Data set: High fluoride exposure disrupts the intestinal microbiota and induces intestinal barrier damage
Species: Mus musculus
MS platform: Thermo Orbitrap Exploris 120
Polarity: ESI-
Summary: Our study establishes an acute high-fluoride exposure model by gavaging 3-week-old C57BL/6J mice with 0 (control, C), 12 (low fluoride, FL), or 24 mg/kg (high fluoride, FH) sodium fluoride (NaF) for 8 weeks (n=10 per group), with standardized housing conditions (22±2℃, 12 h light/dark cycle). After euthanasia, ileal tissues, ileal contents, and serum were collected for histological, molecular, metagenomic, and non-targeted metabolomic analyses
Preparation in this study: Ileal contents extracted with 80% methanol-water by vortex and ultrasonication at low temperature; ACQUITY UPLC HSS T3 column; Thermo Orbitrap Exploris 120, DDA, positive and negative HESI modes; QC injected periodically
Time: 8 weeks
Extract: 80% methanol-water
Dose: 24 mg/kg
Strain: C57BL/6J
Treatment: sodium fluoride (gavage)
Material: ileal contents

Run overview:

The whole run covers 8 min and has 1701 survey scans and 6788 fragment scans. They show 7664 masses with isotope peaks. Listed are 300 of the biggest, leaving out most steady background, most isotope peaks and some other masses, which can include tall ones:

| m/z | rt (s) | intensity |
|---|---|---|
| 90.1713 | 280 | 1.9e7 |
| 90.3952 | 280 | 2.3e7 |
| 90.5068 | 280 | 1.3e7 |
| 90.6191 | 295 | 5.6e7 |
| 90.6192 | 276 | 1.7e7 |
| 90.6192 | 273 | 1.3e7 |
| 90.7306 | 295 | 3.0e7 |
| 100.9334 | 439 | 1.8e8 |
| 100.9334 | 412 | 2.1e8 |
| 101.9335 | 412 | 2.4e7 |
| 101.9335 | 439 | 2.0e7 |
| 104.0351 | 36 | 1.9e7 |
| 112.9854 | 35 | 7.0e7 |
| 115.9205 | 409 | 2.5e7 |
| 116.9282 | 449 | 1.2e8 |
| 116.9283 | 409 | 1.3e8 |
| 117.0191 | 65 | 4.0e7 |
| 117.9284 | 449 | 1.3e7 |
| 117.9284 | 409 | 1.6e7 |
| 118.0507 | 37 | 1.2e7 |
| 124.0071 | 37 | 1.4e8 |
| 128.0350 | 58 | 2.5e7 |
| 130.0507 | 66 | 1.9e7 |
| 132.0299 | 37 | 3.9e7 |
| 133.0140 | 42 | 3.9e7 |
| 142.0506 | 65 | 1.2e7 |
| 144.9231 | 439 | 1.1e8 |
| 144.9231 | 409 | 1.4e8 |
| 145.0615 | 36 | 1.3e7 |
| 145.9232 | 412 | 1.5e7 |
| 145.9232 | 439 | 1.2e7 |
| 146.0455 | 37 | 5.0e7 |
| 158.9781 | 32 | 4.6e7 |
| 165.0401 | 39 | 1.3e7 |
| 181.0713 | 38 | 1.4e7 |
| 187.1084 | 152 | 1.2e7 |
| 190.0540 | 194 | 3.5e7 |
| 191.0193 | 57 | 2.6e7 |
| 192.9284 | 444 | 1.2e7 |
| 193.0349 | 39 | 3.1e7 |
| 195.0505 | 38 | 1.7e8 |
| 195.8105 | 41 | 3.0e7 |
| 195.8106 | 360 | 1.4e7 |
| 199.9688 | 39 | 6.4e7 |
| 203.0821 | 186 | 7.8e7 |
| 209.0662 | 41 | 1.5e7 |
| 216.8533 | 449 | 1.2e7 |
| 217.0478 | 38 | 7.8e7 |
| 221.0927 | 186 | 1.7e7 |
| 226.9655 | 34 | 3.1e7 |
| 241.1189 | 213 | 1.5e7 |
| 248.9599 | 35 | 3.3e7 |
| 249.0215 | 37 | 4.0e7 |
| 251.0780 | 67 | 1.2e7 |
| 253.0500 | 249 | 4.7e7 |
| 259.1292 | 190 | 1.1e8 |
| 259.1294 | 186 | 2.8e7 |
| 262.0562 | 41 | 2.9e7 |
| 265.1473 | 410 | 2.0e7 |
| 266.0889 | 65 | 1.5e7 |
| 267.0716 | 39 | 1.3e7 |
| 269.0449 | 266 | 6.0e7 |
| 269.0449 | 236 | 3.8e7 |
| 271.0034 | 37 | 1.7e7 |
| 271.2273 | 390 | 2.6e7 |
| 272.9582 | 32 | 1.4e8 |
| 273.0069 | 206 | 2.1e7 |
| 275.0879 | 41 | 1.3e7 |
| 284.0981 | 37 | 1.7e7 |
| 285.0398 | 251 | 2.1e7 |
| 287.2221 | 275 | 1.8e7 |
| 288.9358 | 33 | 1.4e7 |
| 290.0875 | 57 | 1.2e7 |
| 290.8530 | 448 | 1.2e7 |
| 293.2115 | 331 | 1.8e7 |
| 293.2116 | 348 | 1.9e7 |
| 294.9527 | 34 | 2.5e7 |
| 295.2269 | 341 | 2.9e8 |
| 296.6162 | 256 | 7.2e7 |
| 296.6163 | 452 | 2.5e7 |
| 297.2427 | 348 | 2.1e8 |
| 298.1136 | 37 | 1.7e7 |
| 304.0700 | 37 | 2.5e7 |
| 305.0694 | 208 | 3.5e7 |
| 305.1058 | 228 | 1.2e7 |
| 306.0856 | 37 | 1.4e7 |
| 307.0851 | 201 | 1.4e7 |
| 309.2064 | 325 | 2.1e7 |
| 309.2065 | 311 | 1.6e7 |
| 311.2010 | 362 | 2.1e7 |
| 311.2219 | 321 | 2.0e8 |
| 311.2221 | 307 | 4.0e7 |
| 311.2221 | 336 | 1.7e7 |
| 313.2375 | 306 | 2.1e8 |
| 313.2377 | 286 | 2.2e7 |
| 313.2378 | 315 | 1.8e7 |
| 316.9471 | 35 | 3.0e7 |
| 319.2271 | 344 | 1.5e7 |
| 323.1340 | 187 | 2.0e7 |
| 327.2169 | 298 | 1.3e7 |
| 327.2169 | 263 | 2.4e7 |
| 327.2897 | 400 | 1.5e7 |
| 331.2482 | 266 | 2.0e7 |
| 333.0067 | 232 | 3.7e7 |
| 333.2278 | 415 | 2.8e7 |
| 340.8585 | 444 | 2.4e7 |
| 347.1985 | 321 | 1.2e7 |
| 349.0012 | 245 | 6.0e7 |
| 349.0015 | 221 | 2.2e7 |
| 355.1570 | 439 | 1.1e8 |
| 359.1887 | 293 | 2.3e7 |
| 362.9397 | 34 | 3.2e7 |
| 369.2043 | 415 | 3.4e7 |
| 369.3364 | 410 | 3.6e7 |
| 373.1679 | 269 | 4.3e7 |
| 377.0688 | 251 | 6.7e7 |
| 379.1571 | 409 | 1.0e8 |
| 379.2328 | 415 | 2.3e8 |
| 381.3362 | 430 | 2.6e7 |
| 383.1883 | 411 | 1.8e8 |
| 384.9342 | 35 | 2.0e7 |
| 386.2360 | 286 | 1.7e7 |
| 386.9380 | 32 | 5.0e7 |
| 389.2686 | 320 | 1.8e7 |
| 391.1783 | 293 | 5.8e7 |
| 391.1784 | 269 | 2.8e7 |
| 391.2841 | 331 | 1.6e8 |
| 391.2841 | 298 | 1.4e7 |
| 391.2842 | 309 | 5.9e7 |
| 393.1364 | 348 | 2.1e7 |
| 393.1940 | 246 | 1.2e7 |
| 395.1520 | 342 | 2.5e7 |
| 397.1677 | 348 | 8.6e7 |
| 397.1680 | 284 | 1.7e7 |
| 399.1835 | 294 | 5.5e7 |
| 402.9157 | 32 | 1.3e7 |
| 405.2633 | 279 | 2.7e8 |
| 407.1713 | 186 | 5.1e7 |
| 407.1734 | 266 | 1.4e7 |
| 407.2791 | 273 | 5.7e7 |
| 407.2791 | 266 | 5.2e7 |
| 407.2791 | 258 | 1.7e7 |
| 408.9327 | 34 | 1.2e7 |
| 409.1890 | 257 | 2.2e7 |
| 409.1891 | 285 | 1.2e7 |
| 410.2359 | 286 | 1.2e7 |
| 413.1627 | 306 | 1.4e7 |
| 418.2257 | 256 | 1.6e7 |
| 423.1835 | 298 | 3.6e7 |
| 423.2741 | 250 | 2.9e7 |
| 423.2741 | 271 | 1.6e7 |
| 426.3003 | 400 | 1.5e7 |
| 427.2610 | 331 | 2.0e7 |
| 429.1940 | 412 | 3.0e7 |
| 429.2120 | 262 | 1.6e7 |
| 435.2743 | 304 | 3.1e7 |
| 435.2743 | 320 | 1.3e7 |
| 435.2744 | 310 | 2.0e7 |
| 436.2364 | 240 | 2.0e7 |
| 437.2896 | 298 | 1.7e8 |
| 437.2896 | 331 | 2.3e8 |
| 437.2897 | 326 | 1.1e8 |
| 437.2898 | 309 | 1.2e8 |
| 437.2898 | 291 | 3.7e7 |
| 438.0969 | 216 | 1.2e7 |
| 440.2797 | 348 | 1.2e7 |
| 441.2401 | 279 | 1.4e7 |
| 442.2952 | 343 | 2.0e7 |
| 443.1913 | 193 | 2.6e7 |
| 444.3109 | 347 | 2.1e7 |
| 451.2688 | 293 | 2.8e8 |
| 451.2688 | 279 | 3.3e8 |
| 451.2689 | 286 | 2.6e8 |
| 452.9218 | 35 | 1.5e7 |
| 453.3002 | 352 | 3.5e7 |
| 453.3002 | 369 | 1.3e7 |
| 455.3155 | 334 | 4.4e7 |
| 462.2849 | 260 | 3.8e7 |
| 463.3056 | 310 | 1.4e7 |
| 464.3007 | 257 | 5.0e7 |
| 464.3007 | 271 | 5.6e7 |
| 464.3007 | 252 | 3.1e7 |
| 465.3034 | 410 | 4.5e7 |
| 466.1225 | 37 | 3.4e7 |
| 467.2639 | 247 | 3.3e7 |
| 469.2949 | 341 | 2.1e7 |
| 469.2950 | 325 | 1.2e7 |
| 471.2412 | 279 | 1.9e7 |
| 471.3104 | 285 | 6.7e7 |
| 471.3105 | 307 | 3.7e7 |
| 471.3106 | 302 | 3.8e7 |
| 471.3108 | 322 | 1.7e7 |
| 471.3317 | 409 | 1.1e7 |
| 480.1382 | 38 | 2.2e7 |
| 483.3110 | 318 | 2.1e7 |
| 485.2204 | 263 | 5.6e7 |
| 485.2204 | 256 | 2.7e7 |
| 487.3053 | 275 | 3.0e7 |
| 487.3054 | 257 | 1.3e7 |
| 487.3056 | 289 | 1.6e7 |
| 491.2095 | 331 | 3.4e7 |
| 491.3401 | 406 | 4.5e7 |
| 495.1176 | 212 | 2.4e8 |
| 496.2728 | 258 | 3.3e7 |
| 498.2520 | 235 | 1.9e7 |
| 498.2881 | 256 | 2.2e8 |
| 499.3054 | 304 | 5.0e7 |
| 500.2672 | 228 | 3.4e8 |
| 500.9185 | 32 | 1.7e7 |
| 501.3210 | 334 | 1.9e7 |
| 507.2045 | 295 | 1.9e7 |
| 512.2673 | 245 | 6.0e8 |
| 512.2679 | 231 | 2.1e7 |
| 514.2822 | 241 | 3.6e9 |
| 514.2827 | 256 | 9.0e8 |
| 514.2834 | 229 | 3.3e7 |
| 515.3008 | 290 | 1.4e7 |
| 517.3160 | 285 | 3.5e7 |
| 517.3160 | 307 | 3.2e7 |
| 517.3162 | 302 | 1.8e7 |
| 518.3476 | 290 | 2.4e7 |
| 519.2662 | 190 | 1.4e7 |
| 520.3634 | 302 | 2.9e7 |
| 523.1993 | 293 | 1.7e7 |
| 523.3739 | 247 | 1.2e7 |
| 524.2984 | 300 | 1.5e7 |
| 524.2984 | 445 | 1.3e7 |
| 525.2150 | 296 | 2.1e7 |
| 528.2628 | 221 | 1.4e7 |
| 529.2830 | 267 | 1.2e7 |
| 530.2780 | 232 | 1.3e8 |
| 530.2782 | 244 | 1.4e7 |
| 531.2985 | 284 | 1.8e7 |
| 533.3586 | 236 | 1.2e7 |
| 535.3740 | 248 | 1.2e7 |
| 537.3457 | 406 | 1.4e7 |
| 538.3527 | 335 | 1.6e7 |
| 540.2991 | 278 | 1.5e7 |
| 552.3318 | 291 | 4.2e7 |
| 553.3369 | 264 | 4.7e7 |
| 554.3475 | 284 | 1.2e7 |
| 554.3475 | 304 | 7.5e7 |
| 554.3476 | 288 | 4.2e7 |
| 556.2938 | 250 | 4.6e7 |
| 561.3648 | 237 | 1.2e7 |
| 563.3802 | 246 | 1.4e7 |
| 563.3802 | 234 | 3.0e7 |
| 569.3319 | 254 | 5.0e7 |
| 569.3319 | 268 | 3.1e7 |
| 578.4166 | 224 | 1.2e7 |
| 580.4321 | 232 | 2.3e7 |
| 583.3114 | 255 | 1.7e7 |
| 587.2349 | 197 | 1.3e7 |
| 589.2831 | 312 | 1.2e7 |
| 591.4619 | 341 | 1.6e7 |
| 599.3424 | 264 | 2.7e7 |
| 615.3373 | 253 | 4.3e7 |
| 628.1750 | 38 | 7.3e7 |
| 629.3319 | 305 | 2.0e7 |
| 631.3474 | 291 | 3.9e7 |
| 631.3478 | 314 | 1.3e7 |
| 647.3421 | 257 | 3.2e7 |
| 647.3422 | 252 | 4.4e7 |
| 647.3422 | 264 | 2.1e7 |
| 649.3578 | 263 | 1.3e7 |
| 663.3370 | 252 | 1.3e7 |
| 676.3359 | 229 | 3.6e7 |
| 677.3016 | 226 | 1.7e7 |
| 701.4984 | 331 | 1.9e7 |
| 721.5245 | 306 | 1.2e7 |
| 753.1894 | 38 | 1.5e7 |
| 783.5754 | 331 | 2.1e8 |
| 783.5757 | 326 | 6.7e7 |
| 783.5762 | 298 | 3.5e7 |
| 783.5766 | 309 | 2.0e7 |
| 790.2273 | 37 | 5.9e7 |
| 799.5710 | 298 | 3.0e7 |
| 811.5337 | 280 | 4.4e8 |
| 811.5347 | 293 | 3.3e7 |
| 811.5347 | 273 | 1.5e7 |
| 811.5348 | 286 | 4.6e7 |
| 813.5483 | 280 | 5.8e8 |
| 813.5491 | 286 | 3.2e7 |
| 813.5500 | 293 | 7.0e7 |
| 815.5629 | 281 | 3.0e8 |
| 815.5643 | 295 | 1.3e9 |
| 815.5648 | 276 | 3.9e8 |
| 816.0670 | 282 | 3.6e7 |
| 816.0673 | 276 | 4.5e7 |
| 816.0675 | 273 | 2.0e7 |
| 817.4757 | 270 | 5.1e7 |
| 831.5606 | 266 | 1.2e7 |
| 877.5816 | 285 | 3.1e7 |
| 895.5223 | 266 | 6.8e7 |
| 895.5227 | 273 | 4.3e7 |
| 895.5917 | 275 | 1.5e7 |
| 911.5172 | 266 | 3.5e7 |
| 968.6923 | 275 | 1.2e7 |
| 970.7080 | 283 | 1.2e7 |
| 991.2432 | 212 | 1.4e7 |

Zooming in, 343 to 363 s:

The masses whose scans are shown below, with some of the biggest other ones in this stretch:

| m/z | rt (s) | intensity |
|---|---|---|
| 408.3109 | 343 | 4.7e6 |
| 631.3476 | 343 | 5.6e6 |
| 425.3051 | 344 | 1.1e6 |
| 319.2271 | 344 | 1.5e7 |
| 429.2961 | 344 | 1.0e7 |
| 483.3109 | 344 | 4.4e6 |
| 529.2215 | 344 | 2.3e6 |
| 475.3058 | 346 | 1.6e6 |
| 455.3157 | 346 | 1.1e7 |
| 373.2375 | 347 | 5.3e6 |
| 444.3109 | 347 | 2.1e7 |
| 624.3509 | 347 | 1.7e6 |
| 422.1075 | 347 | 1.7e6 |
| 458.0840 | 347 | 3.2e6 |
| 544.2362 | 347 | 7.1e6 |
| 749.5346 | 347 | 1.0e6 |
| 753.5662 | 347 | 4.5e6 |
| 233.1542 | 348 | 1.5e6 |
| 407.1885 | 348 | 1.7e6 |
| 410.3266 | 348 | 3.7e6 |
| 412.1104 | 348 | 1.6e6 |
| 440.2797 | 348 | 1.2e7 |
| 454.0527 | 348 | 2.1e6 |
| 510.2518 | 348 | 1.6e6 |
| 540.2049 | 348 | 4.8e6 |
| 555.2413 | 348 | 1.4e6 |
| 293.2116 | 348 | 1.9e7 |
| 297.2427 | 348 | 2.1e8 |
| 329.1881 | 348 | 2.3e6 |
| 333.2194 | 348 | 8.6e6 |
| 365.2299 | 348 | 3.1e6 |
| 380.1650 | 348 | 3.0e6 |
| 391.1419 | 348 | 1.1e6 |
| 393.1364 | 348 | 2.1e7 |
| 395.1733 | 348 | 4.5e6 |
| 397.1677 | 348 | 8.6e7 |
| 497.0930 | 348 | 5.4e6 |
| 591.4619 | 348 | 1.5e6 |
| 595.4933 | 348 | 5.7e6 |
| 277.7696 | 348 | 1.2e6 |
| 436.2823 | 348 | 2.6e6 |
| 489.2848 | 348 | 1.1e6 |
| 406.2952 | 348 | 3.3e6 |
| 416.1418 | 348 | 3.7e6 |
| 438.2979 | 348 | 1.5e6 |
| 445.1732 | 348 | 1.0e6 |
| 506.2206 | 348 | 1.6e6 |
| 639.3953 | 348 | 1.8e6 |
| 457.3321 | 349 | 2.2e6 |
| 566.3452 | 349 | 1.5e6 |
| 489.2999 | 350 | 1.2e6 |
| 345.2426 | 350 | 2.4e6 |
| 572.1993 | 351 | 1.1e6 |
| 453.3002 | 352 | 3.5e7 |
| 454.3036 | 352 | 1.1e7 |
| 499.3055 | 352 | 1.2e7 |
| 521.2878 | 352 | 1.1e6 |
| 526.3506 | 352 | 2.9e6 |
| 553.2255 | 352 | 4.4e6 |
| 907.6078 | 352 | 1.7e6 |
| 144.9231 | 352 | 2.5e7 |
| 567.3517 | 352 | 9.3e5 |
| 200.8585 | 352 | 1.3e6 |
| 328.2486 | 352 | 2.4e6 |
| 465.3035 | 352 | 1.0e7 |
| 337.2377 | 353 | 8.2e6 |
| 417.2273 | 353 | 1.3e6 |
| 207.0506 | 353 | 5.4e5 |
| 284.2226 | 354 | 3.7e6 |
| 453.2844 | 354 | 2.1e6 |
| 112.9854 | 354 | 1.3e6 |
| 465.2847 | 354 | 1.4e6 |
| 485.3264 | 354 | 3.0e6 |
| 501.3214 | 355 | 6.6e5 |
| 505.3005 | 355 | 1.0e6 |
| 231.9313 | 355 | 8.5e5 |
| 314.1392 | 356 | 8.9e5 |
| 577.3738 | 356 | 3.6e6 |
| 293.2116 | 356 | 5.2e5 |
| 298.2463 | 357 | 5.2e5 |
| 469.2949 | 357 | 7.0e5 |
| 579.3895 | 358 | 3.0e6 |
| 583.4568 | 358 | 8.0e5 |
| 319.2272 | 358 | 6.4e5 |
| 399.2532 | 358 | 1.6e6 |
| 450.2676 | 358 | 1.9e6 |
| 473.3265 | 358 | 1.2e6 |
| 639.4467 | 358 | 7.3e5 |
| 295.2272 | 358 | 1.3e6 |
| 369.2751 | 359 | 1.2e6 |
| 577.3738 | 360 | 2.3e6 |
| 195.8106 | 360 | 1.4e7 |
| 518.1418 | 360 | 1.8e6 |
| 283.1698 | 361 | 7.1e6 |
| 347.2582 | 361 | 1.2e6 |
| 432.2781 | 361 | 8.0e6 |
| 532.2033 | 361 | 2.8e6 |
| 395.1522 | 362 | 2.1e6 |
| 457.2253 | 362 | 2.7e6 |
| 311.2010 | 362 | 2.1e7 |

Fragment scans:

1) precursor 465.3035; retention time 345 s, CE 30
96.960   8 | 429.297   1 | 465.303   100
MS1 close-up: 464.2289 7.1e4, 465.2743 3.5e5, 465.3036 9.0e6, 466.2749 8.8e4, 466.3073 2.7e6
Tentatively cholesterol sulfate, CC(C)CCCC(C)C1CCC2C3CC=C4CC(OS(=O)(=O)O)CCC4(C)C3CCC12C or a related isomer (C27H46O4S, [M-H]-). Confidence 0.58. Class: Steroids and steroid derivatives. This scan alone may not settle the call.
Structure candidates for C27H46O4S [M-H]-, most likely first:
- cholesterol sulfate, CC(C)CCCC(C)C1CCC2C3CC=C4CC(OS(=O)(=O)O)CCC4(C)C3CCC12C (0.37)
- CC(C)CCCC(C)C1CCC2C3CC=C4C(OS(=O)(=O)O)CCCC4(C)C3CCC12C (0.13)
- CC(CCC(C)(C)C)C1CCC2C3CC=C4CC(OS(=O)(=O)O)CCC4(C)C3CCC12C (0.07)
- CC(C)CCCC(C)C1CC2C3CC=C4CC(OS(=O)(=O)O)CCC4(C)C3CCC2(C)C1 (0.05)
- CC(C)CCCC(C)C1CCC2C3CC=C4CCCC(OS(=O)(=O)O)C4(C)C3CCC12C (0.05)
- not listed (0.33)

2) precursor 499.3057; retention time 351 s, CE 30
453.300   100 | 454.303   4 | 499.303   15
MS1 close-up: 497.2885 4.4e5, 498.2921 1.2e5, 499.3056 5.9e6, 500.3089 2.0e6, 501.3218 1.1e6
Tentative composition C30H43O6-. Confidence 0.70.

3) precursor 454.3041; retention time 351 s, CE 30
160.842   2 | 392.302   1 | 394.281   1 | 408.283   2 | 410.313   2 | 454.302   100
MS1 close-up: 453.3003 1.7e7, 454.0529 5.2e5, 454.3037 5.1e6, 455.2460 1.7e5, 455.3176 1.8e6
Tentative composition C29H41O4-. What was isolated is the M+1 isotope of that ion.

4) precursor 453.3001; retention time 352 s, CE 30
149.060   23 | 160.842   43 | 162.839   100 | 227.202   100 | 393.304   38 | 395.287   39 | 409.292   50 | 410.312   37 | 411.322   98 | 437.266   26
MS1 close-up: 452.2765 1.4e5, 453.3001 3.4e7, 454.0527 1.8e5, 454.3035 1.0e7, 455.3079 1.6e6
Tentative composition C29H41O4-. This scan alone may not settle the call. Much of the strong signal is not assigned to this ion.

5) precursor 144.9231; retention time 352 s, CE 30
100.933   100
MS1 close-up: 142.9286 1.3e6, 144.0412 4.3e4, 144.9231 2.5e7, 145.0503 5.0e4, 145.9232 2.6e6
Reads as inorganic or metal-containing ion. This scan alone may not settle the call. Confidence 0.78.

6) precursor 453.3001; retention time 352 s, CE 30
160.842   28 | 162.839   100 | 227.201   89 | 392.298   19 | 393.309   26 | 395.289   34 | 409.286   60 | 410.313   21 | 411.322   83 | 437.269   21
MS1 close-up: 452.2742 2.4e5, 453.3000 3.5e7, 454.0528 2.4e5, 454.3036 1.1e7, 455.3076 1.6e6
Tentative composition C29H41O4-. This scan alone may not settle the call. Much of the strong signal is not assigned to this ion.

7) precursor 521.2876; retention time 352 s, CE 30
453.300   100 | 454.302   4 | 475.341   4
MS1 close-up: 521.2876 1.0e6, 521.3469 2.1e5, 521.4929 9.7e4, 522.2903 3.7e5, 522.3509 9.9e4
Elutes with scan 4, and the two masses fit one molecule, C29H42O4, as [M-H]- there and [M-H+HCOONa]- here. The ion is then C30H42NaO6-.

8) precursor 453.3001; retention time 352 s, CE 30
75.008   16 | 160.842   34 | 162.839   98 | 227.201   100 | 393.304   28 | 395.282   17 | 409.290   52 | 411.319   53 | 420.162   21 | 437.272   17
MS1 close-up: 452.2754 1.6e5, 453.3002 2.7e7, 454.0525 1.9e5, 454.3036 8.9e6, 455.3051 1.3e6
Tentative composition C29H41O4-. This scan alone may not settle the call. Much of the strong signal is not assigned to this ion.

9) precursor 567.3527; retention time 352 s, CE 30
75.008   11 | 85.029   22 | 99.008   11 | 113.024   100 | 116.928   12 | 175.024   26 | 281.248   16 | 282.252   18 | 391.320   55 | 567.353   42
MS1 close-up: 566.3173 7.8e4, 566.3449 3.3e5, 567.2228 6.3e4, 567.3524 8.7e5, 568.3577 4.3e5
Composition C31H51O9-; not identified further. Confidence 0.95.

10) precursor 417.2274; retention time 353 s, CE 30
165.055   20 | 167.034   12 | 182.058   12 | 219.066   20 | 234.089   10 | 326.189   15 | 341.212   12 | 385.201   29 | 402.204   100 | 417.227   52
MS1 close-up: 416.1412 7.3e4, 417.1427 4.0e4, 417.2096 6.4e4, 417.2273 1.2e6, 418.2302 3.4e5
Assigned product ions: 385.201 C23H29O5-, 219.066 C12H11O4-, 165.055 C9H9O3-. Ion C24H33O6-, likely [M-H]- of C24H34O6; structure open. Confidence 0.99.

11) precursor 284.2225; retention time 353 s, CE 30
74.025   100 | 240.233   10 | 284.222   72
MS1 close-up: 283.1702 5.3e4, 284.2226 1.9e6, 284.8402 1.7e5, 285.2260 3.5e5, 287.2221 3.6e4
Fragments: 240.233 C15H30NO-, 74.025 C2H4NO2-. [M-H]- of C16H31NO3: Gly-C14:0, CCCCCCCCCCCCCC(=O)NCC(=O)O, or an isomer much like it. Confidence 0.97. Class: Carboxylic acids and derivatives.

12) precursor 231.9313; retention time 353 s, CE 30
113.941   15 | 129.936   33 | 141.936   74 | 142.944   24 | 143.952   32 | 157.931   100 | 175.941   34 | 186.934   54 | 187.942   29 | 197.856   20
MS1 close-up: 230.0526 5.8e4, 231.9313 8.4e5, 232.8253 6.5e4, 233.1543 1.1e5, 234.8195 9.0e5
Reads as inorganic or metal-containing ion. Confidence 0.80.

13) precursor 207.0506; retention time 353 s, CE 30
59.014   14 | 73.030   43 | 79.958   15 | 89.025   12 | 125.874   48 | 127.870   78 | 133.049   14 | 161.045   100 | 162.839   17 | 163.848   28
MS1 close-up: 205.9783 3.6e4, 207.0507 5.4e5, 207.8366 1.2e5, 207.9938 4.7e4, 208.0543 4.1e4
Composition C7H11O7-; not identified further. Much of the strong signal is not assigned to this ion.

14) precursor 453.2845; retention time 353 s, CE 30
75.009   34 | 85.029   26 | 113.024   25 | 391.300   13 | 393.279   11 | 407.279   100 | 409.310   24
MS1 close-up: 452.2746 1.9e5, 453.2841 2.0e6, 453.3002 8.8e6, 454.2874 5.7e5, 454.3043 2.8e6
Assigned ions: 407.279 C24H39O5-, 75.009 C2H3O3-. Composition C25H41O7-; not identified further. Confidence 0.99. Class: Organooxygen compounds.

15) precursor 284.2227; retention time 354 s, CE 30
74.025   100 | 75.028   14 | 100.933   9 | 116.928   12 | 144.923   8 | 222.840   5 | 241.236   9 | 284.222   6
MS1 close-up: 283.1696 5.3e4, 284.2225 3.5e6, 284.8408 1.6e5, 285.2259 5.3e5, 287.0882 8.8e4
Ranked ion formulas (unconfirmed): C16H30NO3-, score 0.42. Fragments with one fitting formula: 74.025 C2H4NO2-.

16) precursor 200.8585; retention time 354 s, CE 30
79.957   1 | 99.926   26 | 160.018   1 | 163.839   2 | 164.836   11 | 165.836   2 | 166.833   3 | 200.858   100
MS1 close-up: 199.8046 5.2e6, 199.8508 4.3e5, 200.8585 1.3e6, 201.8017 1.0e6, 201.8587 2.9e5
Reads as inorganic or metal-containing ion. Confidence 0.80.

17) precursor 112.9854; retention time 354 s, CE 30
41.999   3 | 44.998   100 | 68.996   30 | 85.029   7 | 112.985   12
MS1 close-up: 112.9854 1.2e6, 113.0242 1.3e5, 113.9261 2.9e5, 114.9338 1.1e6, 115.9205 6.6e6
Composition C2F3O2-; not identified further. Much of the strong signal is not assigned to this ion.

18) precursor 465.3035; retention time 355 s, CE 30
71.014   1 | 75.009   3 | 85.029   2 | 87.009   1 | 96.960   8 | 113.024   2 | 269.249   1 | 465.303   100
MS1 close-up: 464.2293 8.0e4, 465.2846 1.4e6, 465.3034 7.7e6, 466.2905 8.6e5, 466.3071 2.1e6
Fragments: 113.024 C5H5O3-, 96.960 HO4S-, 85.029 C4H5O2-, 75.009 C2H3O3-. Tentatively cholesterol sulfate, CC(C)CCCC(C)C1CCC2C3CC=C4CC(OS(=O)(=O)O)CCC4(C)C3CCC12C or a related isomer (C27H46O4S, [M-H]-). Confidence 0.63. Class: Steroids and steroid derivatives.

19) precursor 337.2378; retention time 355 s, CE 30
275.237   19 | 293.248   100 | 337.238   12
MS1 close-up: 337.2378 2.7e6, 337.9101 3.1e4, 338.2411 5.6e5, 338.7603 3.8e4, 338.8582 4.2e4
Fragments: 293.248 C19H33O2-, 275.237 C19H31O-. Ion C20H33O4-, likely [M-H]- of C20H34O4; structure open. Confidence 0.99.

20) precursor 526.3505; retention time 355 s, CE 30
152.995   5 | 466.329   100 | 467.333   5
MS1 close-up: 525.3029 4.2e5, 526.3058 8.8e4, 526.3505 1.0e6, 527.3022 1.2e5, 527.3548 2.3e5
Fragment formulas: 466.329 C23H49NO6P-, 152.995 C3H6O5P-. Tentative composition C25H53NO8P-. Confidence 0.81. Class: Glycerophospholipids.

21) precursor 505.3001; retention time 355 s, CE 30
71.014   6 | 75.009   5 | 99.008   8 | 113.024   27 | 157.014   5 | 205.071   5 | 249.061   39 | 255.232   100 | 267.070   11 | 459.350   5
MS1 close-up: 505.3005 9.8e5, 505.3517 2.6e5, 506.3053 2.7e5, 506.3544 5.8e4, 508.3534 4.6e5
Fragment formulas: 255.232 C16H31O2-, 249.061 C9H13O8-, 113.024 C5H5O3-, 99.008 C4H3O3-. Composition C25H45O10-; not identified further. Confidence 0.99. Class: Fatty Acyls.

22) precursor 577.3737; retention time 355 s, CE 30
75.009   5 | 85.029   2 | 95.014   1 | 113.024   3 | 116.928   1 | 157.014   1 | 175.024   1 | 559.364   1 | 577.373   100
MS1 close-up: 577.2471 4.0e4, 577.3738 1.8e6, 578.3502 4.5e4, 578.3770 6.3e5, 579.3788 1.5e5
Fragments: 113.024 C5H5O3-, 85.029 C4H5O2-, 75.009 C2H3O3-. Ion C33H53O8-, likely [M-H]- of C33H54O8; structure open. Confidence 0.96. Class: Steroids and steroid derivatives.
Structure candidates for C33H54O8 [M-H]-, most likely first:
- CC(C)CC(=O)CC(C)C1CCC2C3CCC4CC(OC5OC(C(=O)O)C(O)C(O)C5O)CCC4(C)C3CCC12C (0.05)
- CC(CCCC(C)(C)O)C1CCC2C3CC=C4CC(OC5OC(C(=O)O)C(O)C(O)C5O)CCC4(C)C3CCC12C (in silico) (0.05)
- not listed (0.90)

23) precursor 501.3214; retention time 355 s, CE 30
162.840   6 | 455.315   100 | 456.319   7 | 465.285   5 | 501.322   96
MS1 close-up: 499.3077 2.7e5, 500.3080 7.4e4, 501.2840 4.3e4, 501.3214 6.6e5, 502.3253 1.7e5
Composition C30H45O6-; not identified further. Confidence 0.99.

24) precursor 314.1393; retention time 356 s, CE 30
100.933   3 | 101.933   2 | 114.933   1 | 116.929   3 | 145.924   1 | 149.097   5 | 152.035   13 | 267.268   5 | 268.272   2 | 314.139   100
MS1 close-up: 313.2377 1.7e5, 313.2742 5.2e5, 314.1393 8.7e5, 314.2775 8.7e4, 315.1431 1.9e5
Assigned ions: 152.035 C7H6NO3-, 149.097 C10H13O-. Ion C18H20NO4-, likely [M-H]- of C18H21NO4; structure open. Confidence 0.91.
Structure candidates for C18H21NO4 [M-H]-, most likely first:
- Cc1cc([N+](=O)[O-])cc(Cc2cc(C(C)(C)C)ccc2O)c1O (in silico) (0.12)
- not listed (0.88)

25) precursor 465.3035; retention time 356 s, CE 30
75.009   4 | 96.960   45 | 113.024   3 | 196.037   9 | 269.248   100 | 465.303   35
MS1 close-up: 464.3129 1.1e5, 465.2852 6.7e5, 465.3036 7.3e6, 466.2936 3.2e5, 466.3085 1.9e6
Peaks explained: 269.248 C17H33O2-, 96.960 HO4S-, 75.009 C2H3O3-. Tentatively cholesterol sulfate, CC(C)CCCC(C)C1CCC2C3CC=C4CC(OS(=O)(=O)O)CCC4(C)C3CCC12C or a related isomer (C27H46O4S, [M-H]-). Confidence 0.65.

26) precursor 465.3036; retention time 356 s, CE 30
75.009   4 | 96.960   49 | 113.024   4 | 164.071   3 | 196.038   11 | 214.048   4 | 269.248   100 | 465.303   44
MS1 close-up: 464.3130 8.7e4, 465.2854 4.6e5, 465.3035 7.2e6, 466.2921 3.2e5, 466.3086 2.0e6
Tentatively cholesterol sulfate, CC(C)CCCC(C)C1CCC2C3CC=C4CC(OS(=O)(=O)O)CCC4(C)C3CCC12C or a related isomer (C27H46O4S, [M-H]-). Confidence 0.65.

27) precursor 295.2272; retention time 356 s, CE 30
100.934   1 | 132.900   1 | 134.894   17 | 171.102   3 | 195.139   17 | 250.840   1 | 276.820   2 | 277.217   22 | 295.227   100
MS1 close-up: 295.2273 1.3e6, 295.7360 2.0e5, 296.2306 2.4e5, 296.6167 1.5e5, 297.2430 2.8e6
Fragment formulas: 277.217 C18H29O2-, 195.139 C12H19O2-, 171.102 C9H15O3-. Composition C18H31O3-; not identified further. Confidence 1.00. Class: Fatty Acyls. Possibly formed in the source.

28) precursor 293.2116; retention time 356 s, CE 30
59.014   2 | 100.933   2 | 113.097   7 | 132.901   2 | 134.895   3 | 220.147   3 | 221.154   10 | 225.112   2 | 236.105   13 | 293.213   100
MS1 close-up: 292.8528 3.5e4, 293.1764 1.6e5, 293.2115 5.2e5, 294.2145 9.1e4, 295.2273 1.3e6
Ion C18H29O3-, likely [M-H]- of C18H30O3; structure open. This scan alone may not settle the call. Confidence 0.80.

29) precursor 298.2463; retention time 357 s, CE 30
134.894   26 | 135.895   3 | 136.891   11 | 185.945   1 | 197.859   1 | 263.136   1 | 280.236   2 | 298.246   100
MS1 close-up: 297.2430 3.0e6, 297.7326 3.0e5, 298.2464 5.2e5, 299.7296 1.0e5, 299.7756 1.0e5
Composition C18H33O3-; not identified further. What was isolated is the M+1 isotope of that ion.

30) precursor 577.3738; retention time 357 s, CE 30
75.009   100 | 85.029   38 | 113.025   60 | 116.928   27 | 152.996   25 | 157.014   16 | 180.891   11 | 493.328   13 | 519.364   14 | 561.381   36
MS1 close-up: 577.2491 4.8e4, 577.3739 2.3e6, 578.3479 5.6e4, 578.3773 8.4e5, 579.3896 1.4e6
Fragment formulas: 113.025 C5H5O3-, 85.029 C4H5O2-, 75.009 C2H3O3-. Ion C33H53O8-, likely [M-H]- of C33H54O8; structure open. Confidence 0.91. Class: Steroids and steroid derivatives.
Structure candidates for C33H54O8 [M-H]-, most likely first:
- CC(C)CC(=O)CC(C)C1CCC2C3CCC4CC(OC5OC(C(=O)O)C(O)C(O)C5O)CCC4(C)C3CCC12C (0.05)
- CC(CCCC(C)(C)O)C1CCC2C3CC=C4CC(OC5OC(C(=O)O)C(O)C(O)C5O)CCC4(C)C3CCC12C (in silico) (0.05)
- not listed (0.90)

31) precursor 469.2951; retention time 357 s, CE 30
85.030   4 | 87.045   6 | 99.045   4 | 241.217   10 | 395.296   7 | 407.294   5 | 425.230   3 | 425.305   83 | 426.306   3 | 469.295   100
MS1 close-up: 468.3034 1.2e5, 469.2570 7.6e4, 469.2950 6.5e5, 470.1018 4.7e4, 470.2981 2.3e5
Assigned product ions: 425.305 C28H41O3-, 395.296 C27H39O2-, 241.217 C15H29O2-, 87.045 C4H7O2-. Composition C29H41O5-; not identified further. Confidence 0.99.

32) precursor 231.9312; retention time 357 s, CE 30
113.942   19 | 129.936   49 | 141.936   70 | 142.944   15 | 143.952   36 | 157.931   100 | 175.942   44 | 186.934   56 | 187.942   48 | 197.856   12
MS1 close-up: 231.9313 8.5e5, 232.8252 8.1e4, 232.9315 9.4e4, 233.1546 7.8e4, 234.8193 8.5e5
Reads as inorganic or metal-containing ion. Confidence 0.80.

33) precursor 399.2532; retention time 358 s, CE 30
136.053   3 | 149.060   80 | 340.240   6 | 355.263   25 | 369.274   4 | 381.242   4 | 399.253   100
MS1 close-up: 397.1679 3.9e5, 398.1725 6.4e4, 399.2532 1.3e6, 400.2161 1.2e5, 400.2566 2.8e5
Fragments: 381.242 C25H33O3-, 355.263 C24H35O2-, 149.060 C9H9O2-. Ion C25H35O4-, likely [M-H]- of C25H36O4; structure open. Confidence 0.98.

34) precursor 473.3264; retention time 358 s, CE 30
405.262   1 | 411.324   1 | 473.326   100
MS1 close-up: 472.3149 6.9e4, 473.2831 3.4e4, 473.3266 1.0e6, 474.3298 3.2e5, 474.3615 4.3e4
Tentative composition C29H45O5-. Possibly formed in the source.

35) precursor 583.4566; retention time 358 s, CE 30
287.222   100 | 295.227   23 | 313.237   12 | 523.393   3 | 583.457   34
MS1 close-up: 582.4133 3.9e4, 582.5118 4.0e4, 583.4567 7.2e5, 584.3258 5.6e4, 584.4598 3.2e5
Peaks explained: 295.227 C18H31O3-, 287.222 C16H31O4-. Tentative composition C34H63O7-. Confidence 0.74.

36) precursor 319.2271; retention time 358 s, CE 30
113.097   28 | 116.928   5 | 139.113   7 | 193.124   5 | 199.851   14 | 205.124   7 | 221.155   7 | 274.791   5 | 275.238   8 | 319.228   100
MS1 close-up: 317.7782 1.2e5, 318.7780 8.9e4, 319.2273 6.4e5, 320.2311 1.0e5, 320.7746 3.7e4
Fragment formulas: 275.238 C19H31O-, 221.155 C14H21O2-, 193.124 C12H17O2-, 139.113 C9H15O-, 113.097 C7H13O-. Ion C20H31O3-, likely [M-H]- of C20H32O3; structure open. Confidence 0.92.

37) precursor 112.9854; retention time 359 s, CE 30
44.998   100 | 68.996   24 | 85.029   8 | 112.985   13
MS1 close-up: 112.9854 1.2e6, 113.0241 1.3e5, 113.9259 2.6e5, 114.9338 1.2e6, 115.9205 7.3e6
Composition C2F3O2-; not identified further. Much of the strong signal is not assigned to this ion.

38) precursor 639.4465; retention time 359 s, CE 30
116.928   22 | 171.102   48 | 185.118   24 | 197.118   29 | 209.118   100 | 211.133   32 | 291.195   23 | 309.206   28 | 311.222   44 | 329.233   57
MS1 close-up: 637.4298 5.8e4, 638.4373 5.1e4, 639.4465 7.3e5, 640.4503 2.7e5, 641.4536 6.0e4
Assigned ions: 329.233 C18H33O5-, 209.118 C12H17O3-. Tentative composition C36H63O9-. Confidence 0.57.

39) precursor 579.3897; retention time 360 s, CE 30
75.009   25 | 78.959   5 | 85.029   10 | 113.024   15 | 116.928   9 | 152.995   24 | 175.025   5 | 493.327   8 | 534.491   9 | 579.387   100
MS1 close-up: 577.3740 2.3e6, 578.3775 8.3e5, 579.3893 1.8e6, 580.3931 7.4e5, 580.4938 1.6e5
Tentative composition C33H55O8-.

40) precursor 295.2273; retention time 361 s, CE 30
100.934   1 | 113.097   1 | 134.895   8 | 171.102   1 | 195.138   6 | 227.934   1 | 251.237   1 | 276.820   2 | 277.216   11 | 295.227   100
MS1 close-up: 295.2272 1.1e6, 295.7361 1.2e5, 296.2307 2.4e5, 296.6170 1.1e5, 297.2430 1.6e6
Fragment formulas: 277.216 C18H29O2-, 195.138 C12H19O2-. Composition C18H31O3-; not identified further. Confidence 1.00. Class: Fatty Acyls.

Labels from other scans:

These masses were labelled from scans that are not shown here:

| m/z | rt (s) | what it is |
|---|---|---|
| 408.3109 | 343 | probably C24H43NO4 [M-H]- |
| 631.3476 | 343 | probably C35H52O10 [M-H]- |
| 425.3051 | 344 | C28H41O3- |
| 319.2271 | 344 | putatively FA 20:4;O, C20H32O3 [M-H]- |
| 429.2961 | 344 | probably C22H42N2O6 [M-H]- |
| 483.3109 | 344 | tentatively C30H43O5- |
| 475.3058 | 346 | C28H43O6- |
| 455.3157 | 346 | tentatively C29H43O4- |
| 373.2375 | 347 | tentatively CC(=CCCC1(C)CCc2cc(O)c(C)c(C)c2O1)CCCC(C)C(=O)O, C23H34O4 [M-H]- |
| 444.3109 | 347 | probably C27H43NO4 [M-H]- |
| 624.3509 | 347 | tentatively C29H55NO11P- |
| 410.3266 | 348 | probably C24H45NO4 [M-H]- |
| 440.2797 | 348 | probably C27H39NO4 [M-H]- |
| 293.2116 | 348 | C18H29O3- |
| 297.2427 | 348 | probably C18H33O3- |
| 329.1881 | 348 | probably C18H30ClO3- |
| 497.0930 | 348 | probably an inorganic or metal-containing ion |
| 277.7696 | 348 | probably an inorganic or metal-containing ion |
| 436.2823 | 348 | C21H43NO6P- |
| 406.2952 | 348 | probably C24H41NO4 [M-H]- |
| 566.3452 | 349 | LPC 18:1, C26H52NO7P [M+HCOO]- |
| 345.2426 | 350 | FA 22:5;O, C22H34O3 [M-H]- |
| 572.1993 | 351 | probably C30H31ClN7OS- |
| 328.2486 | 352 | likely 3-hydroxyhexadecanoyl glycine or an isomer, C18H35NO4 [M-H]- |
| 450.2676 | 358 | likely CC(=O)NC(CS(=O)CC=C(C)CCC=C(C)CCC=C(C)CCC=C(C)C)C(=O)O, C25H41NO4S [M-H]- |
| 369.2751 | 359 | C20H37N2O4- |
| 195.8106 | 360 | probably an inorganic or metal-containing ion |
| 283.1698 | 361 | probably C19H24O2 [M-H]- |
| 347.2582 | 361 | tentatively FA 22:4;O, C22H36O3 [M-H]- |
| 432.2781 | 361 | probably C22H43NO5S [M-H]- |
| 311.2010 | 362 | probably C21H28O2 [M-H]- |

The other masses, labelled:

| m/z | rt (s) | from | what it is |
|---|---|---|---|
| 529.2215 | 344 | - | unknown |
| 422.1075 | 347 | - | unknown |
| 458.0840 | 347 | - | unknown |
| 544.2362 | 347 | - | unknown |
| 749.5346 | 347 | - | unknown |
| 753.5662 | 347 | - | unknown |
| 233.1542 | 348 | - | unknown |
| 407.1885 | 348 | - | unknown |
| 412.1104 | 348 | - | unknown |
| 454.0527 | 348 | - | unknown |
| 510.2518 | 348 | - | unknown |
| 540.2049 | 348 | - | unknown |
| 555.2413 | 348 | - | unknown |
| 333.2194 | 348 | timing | probably [M+Cl]- of the molecule that gives 297.2427 (C18H34O3) |
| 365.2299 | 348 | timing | probably [M-H+HCOONa]- of the molecule that gives 297.2427 (C18H34O3) |
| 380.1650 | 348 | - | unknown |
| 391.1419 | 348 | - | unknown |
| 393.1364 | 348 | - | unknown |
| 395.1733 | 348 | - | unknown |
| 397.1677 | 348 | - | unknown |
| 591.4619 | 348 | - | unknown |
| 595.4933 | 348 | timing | probably [2M-H]- of the molecule that gives 297.2427 (C18H34O3) |
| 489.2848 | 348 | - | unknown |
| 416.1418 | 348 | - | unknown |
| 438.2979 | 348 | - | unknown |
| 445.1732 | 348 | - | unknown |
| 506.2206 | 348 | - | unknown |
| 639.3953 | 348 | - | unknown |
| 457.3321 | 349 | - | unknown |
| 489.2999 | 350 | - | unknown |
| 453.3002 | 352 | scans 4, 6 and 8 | tentatively C29H41O4- (the spectrum may be mixed), which with 521.2878 and 907.6078 fits [M-H]- of C29H42O4 |
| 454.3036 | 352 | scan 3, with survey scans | probably an isotope peak of 453.3002 |
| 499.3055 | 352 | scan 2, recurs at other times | tentatively C30H43O6- (perhaps background, or a peak's tail) |
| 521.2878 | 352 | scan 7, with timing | probably [M-H+HCOONa]- of the molecule that gives 453.3002 (tentatively C29H42O4) |
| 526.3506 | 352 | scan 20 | tentatively C25H53NO8P- |
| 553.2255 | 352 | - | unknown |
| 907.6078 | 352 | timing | probably [2M-H]- of the molecule that gives 453.3002 (tentatively C29H42O4) |
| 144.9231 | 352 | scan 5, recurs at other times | probably an inorganic or metal-containing ion (perhaps background, or a peak's tail) |
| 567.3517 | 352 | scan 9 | C31H51O9- |
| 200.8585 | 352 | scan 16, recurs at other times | probably an inorganic or metal-containing ion (perhaps background, or a peak's tail) |
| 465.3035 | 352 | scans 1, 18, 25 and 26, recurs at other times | tentatively cholesterol sulfate or an isomer, C27H46O4S [M-H]- (perhaps background, or a peak's tail) |
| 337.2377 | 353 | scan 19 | probably C20H34O4 [M-H]- |
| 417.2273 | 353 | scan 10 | probably C24H34O6 [M-H]- |
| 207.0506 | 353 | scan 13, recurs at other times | probably C7H11O7- (the spectrum may be mixed) (perhaps background, or a peak's tail) |
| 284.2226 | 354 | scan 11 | Gly-C14:0 or an isomer, C16H31NO3 [M-H]- |
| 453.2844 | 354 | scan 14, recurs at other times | C25H41O7- (perhaps background, or a peak's tail) |
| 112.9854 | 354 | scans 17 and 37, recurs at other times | probably C2F3O2- (the spectrum may be mixed) (perhaps background, or a peak's tail) |
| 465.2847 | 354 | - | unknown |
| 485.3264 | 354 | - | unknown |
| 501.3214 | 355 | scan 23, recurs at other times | C30H45O6- (perhaps background, or a peak's tail) |
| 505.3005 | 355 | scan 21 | C25H45O10- |
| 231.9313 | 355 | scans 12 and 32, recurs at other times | probably an inorganic or metal-containing ion (perhaps background, or a peak's tail) |
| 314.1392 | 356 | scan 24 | probably C18H21NO4 [M-H]- |
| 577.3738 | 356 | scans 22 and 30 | probably C33H54O8 [M-H]- |
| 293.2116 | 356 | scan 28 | probably C18H30O3 [M-H]- |
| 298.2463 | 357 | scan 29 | perhaps an isotope peak of C18H33O3- |
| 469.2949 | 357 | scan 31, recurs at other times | C29H41O5- (perhaps background, or a peak's tail) |
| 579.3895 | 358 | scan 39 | tentatively C33H55O8- |
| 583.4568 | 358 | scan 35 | tentatively C34H63O7- |
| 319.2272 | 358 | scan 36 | probably C20H32O3 [M-H]- |
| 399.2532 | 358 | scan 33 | probably C25H36O4 [M-H]- |
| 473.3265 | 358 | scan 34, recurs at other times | tentatively C29H45O5- (perhaps background, or a peak's tail) |
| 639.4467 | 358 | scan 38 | tentatively C36H63O9- |
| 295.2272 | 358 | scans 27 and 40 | C18H31O3- |
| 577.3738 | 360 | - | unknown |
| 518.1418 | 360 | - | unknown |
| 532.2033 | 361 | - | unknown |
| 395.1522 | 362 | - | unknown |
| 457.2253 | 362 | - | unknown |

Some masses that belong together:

- At 348 s, 4 masses probably come from one molecule, C18H34O3: 297.2427 [M-H]-, 333.2194 [M+Cl]-, 365.2299 [M-H+HCOONa]- and 595.4933 [2M-H]-.
- At 352 s, 3 masses probably come from one molecule, C29H42O4: 453.3002 [M-H]-, 521.2878 [M-H+HCOONa]- and 907.6078 [2M-H]-.